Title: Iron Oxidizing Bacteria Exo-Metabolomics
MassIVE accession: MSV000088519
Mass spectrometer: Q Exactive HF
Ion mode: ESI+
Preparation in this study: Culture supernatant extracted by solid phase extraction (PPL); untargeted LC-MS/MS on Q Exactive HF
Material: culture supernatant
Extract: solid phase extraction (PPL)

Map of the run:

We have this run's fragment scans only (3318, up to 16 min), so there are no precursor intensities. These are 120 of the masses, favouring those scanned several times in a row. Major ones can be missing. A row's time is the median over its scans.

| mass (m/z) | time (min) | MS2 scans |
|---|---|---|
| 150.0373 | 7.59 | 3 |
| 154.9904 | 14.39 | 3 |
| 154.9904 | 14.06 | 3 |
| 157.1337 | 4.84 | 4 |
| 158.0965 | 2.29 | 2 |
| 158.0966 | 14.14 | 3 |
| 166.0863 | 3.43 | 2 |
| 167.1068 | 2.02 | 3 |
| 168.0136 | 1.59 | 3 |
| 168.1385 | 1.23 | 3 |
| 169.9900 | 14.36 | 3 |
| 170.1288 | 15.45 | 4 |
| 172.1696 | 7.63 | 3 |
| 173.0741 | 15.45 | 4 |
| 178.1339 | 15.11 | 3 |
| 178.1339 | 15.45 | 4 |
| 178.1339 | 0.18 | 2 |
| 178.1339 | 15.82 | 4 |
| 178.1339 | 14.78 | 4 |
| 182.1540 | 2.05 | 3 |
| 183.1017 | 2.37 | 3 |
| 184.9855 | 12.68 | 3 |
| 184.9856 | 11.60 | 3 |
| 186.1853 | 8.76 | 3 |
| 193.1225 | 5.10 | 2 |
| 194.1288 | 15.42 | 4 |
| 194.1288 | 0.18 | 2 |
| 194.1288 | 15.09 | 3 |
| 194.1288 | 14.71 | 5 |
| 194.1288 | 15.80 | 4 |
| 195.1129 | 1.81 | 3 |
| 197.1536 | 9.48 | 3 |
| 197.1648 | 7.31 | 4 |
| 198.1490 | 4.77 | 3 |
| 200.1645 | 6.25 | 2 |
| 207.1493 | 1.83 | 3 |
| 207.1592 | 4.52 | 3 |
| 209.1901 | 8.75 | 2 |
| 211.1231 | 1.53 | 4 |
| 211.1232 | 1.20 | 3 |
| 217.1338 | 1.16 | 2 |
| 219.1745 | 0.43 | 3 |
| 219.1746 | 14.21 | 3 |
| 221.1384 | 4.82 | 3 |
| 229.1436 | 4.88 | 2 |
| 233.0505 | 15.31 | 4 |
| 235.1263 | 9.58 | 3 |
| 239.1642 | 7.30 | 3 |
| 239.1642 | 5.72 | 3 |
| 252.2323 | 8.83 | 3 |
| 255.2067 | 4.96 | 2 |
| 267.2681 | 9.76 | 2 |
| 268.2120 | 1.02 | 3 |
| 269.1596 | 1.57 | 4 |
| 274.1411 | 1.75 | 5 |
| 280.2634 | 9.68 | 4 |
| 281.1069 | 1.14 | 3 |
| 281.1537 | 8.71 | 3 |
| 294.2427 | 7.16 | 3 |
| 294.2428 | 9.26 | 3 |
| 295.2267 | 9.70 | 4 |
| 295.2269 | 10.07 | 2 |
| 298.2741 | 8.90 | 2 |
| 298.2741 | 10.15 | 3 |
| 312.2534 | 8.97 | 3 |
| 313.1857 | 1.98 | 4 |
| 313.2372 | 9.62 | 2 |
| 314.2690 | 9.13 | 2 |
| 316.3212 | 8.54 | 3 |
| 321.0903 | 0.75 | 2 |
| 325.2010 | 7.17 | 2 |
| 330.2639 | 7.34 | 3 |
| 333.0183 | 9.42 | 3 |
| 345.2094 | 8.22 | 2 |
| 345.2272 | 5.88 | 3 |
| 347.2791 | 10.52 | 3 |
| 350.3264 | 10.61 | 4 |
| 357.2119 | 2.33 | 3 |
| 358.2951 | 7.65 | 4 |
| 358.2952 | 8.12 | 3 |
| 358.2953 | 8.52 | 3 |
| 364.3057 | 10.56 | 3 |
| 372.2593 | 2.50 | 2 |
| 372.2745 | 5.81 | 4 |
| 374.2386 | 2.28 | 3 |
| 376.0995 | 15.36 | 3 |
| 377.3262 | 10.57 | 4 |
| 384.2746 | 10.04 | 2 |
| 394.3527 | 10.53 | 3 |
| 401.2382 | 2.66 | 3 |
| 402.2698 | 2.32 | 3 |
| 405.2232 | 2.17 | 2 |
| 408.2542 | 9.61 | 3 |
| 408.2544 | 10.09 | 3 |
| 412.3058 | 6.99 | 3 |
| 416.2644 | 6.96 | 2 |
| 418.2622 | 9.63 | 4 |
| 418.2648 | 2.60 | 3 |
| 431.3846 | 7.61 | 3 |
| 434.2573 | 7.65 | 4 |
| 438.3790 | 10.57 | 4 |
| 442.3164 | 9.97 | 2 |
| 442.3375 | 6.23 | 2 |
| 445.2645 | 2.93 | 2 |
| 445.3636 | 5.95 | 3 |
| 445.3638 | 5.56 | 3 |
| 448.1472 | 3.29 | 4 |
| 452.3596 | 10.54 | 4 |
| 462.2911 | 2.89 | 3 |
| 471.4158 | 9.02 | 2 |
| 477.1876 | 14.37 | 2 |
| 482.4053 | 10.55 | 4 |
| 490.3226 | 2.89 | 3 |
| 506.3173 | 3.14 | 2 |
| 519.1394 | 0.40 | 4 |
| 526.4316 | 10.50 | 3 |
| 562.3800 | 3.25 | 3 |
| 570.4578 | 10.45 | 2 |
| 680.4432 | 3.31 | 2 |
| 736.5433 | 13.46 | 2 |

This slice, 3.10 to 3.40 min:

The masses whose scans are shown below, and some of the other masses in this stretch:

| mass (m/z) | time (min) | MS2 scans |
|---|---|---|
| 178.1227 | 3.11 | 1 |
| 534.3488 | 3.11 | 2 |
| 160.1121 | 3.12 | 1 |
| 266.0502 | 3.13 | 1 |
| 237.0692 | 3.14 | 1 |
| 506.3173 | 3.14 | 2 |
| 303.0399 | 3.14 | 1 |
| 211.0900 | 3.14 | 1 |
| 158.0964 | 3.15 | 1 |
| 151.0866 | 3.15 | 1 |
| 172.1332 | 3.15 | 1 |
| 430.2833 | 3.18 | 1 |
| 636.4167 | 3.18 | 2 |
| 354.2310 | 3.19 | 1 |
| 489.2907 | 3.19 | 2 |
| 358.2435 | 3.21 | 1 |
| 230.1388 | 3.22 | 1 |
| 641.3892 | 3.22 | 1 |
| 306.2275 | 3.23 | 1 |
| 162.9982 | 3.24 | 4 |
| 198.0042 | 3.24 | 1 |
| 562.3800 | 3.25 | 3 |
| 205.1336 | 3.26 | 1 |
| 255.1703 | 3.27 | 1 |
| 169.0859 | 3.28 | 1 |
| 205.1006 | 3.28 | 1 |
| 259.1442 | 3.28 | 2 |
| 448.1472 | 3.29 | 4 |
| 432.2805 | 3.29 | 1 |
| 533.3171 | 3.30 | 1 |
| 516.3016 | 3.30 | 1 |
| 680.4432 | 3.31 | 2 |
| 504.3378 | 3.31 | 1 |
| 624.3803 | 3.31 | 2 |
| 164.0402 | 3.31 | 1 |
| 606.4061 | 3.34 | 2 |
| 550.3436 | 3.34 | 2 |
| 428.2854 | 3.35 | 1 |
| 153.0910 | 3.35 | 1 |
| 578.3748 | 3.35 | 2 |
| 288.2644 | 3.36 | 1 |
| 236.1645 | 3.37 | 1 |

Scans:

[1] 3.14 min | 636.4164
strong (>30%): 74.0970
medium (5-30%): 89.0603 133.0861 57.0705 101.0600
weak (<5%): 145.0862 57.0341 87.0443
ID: Tentative composition C28H62NO14+. The call may need more than this one scan. Confidence 0.71.
Fragment ions: 145.0862 = C7H13O3+ | 133.0861 = C6H13O3+ | 101.0600 = C5H9O2+ | 89.0603 = C4H9O2+ | 57.0705 = C4H9+

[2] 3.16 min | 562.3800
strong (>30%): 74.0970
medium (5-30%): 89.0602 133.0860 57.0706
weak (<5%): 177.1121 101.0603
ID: Low-mass fragments fit 133.0860 C6H13O3+, 89.0602 C4H9O2+, 74.0970 C4H12N+, 57.0706 C4H9+. Often a marker: 89.0602 (polyethylene glycol unit); isomers are possible. Formula: undetermined. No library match.

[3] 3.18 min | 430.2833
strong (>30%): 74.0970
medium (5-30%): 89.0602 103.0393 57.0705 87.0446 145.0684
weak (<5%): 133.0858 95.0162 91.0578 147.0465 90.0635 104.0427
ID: Low-mass fragments fit 103.0393 C4H7O3+, 89.0602 C4H9O2+, 87.0446 C4H7O2+, 74.0970 C4H12N+, 57.0705 C4H9+. Formula: undetermined. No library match.

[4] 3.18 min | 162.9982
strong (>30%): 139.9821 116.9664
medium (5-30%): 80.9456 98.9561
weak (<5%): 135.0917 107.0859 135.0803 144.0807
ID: Reads as inorganic or metal-containing ion. Confidence 0.80.

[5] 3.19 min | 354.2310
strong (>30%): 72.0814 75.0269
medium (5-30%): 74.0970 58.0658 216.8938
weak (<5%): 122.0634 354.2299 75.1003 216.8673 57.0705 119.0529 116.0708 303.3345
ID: Low-mass fragments fit 74.0970 C4H12N+, 72.0814 C4H10N+, 58.0658 C3H8N+. Ranked ion formulas (unconfirmed): C16H36NO5S+, score 0.24. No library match.

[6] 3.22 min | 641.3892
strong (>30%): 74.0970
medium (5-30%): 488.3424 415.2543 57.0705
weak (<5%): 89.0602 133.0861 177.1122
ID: Low-mass fragments fit 74.0970 C4H12N+, 57.0705 C4H9+. Formula: undetermined. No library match.

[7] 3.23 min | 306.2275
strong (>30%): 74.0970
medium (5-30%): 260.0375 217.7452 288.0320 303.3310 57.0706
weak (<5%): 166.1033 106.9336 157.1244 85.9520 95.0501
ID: Low-mass fragments fit 74.0970 C4H12N+. Ranked ion formulas (unconfirmed): C15H32NO5+, score 0.16. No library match.

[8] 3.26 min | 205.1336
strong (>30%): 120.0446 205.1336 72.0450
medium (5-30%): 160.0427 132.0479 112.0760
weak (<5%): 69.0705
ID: Ion C12H17N2O+, likely [M+H]+ of C12H16N2O; structure open. Confidence 0.89.
Possible structures for C12H16N2O [M+H]+ (probability): (4-aminophenyl)-piperidin-1-ylmethanone, Nc1ccc(C(=O)N2CCCCC2)cc1 (0.38) | something else (0.62)
Fragment ions: 205.1336 = precursor | 120.0446 = C7H6NO+ | 112.0760 = C6H10NO+ | 72.0450 = C3H6NO+

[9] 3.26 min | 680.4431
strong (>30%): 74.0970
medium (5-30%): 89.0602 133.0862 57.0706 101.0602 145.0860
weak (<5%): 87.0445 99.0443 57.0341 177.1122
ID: Low-mass fragments fit 145.0860 C7H13O3+, 133.0862 C6H13O3+, 101.0602 C5H9O2+, 89.0602 C4H9O2+, 74.0970 C4H12N+. Often a marker: 133.0862 (polyethylene glycol unit), 89.0602 (polyethylene glycol unit); isomers are possible. Formula: undetermined. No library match.

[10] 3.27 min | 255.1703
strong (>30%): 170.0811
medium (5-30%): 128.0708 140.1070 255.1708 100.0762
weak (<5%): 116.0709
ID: Tentative composition C13H23N2O3+. Confidence 0.69.
Fragment ions: 255.1708 = precursor | 170.0811 = C8H12NO3+ | 140.1070 = C8H14NO+ | 128.0708 = C6H10NO2+ | 116.0709 = C5H10NO2+ | 100.0762 = C5H10NO+

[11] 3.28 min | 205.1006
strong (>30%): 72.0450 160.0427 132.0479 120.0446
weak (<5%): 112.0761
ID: Ion C8H17N2O2S+, likely [M+H]+ of C8H16N2O2S; structure open. Confidence 0.80.
Fragment ions: 160.0427 = C6H10NO2S+ | 132.0479 = C5H10NOS+ | 72.0450 = C3H6NO+

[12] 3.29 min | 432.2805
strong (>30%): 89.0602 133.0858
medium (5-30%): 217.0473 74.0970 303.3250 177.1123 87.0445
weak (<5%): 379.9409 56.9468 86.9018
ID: [M+NH4]+ of C18H38O10, probably Nonaethylene glycol, OCCOCCOCCOCCOCCOCCOCCOCCOCCO. Confidence 0.83.
Possible structures for C18H38O10 [M+NH4]+ (probability): Nonaethylene glycol, OCCOCCOCCOCCOCCOCCOCCOCCOCCO (0.83) | something else (0.17)
Fragment ions: 177.1123 = C8H17O4+ | 133.0858 = C6H13O3+ | 89.0602 = C4H9O2+ | 87.0445 = C4H7O2+

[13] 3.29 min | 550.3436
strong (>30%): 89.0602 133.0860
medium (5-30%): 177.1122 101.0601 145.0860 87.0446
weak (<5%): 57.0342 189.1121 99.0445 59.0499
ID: [M+NH4]+ of C23H48O13; a weak lead is OCCOCCOCCOCC(COCCOCCO)(COCCOCCO)COCCOCCO or something close to it. Confidence 0.52.
Fragment ions: 177.1122 = C8H17O4+ | 145.0860 = C7H13O3+ | 133.0860 = C6H13O3+ | 101.0601 = C5H9O2+ | 89.0602 = C4H9O2+ | 87.0446 = C4H7O2+ | 57.0342 = C3H5O+

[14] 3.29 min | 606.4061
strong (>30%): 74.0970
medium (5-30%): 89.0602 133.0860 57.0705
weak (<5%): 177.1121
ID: Low-mass fragments fit 133.0860 C6H13O3+, 89.0602 C4H9O2+, 74.0970 C4H12N+, 57.0705 C4H9+. Formula: undetermined. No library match.

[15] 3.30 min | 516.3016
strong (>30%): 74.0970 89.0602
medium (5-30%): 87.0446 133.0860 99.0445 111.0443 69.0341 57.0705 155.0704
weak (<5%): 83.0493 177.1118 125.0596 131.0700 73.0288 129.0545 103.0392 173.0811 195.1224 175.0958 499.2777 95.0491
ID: Tentative composition C22H46NO12+. Confidence 0.51.
Fragment ions: 155.0704 = C8H11O3+ | 133.0860 = C6H13O3+ | 111.0443 = C6H7O2+ | 99.0445 = C5H7O2+ | 89.0602 = C4H9O2+ | 87.0446 = C4H7O2+ | 83.0493 = C5H7O+ | 69.0341 = C4H5O+ | 57.0705 = C4H9+

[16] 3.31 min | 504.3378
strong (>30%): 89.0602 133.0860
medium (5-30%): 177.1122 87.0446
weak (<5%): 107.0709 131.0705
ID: Tentatively CCOCCOCCOCCOCCOCCOCCOCCOCCOCCOCCO (C22H46O11, [M+NH4]+). Confidence 0.64. Class: Organooxygen compounds.
Possible structures for C22H46O11 [M+NH4]+ (probability): CCOCCOCCOCCOCCOCCOCCOCCOCCOCCOCCO (0.64) | OCCOCCOCCOCCOCCCCOCCOCCOCCOCCOCCO (0.03) | something else (0.33)
Fragment ions: 177.1122 = C8H17O4+ | 133.0860 = C6H13O3+ | 89.0602 = C4H9O2+ | 87.0446 = C4H7O2+

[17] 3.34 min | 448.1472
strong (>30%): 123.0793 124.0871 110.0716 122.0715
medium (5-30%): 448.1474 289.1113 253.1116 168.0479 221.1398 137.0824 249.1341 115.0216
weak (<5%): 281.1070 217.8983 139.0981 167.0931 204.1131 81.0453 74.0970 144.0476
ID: Low-mass fragments fit 137.0824 C6H9N4+, 124.0871 C6H10N3+, 122.0715 C6H8N3+, 110.0716 C5H8N3+. Often a marker: 110.0716 (histidine immonium); isomers are possible. Ranked ion formulas (unconfirmed): C20H26N5O3S2+, score 0.39. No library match.

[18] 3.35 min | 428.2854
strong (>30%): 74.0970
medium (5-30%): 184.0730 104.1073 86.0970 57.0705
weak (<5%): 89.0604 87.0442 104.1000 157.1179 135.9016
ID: Ranked ion formulas (unconfirmed): C19H42NO9+, score 0.78. If C19H42NO9+: peaks explained: 89.0604 C4H9O2+, 57.0705 C4H9+. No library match.

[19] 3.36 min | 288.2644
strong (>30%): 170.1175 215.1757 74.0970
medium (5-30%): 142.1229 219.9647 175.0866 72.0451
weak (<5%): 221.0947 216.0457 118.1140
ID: Low-mass fragments fit 142.1229 C8H16NO+, 74.0970 C4H12N+, 72.0451 C3H6NO+. Formula: undetermined. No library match.

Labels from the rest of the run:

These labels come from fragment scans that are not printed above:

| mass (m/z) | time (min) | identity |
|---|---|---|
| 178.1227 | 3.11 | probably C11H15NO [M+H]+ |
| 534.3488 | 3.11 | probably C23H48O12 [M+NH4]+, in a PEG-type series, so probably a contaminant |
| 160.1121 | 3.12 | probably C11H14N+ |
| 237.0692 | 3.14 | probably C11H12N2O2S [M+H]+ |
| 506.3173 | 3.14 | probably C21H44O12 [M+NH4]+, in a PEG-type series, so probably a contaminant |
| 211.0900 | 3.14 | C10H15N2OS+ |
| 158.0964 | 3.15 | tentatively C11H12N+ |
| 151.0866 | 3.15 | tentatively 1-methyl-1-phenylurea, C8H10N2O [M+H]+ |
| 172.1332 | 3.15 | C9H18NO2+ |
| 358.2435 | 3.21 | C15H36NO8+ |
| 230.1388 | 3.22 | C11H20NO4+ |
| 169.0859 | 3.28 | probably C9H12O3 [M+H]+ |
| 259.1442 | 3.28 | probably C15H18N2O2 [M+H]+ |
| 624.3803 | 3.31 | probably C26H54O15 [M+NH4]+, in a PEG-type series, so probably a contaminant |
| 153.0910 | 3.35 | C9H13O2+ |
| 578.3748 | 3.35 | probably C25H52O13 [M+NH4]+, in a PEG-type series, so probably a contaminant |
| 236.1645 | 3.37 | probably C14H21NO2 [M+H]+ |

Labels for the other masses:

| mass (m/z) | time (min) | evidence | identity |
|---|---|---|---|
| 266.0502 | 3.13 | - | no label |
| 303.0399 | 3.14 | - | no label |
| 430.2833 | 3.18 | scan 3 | no label |
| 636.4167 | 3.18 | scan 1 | tentatively C28H62NO14+, in a PEG-type series, so probably a contaminant |
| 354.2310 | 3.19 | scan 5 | no label |
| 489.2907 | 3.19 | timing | probably [M+H]+ of the molecule that gives 506.3173 (C21H44O12), in a PEG-type series, so probably a contaminant |
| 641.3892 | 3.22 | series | likely a PEG-type polymer or detergent, in a series with steps of C2H4O |
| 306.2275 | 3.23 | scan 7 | no label |
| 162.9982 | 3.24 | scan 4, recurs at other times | probably an inorganic or metal-containing ion (perhaps background, or a peak's tail) |
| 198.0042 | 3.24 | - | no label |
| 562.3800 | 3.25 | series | likely a PEG-type polymer or detergent, in a series with steps of C2H4O |
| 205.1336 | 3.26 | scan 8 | probably C12H16N2O [M+H]+ |
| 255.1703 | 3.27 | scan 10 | tentatively C13H23N2O3+ |
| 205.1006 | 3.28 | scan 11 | probably C8H16N2O2S [M+H]+ |
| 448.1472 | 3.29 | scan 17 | no label |
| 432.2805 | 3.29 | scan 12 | likely Nonaethylene glycol, C18H38O10 [M+NH4]+, usually a lab contaminant |
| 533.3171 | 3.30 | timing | probably [M+H]+ of the molecule that gives 550.3436 (tentatively OCCOCCOCCOCC(COCCOCCO)(COCCOCCO)COCCOCCO or an isomer), usually a lab contaminant |
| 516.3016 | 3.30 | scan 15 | tentatively C22H46NO12+ |
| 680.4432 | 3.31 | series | likely a PEG-type polymer or detergent, in a series with steps of C2H4O |
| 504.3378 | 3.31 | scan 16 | tentatively CCOCCOCCOCCOCCOCCOCCOCCOCCOCCOCCO, C22H46O11 [M+NH4]+, usually a lab contaminant |
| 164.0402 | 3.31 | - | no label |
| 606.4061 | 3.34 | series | likely a PEG-type polymer or detergent, in a series with steps of C2H4O |
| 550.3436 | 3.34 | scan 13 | tentatively OCCOCCOCCOCC(COCCOCCO)(COCCOCCO)COCCOCCO or an isomer, C23H48O13 [M+NH4]+, usually a lab contaminant |
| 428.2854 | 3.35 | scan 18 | no label |
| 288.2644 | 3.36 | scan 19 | no label |

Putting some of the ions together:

- At 3.14 min, 2 masses probably come from one molecule, C21H44O12, in a PEG-type series, so probably a contaminant: 506.3173 [M+NH4]+ and 489.2907 [M+H]+.
- At 3.34 min, 2 masses probably come from one molecule, tentatively OCCOCCOCCOCC(COCCOCCO)(COCCOCCO)COCCOCCO or an isomer (C23H48O13), usually a lab contaminant: 550.3436 [M+NH4]+ and 533.3171 [M+H]+.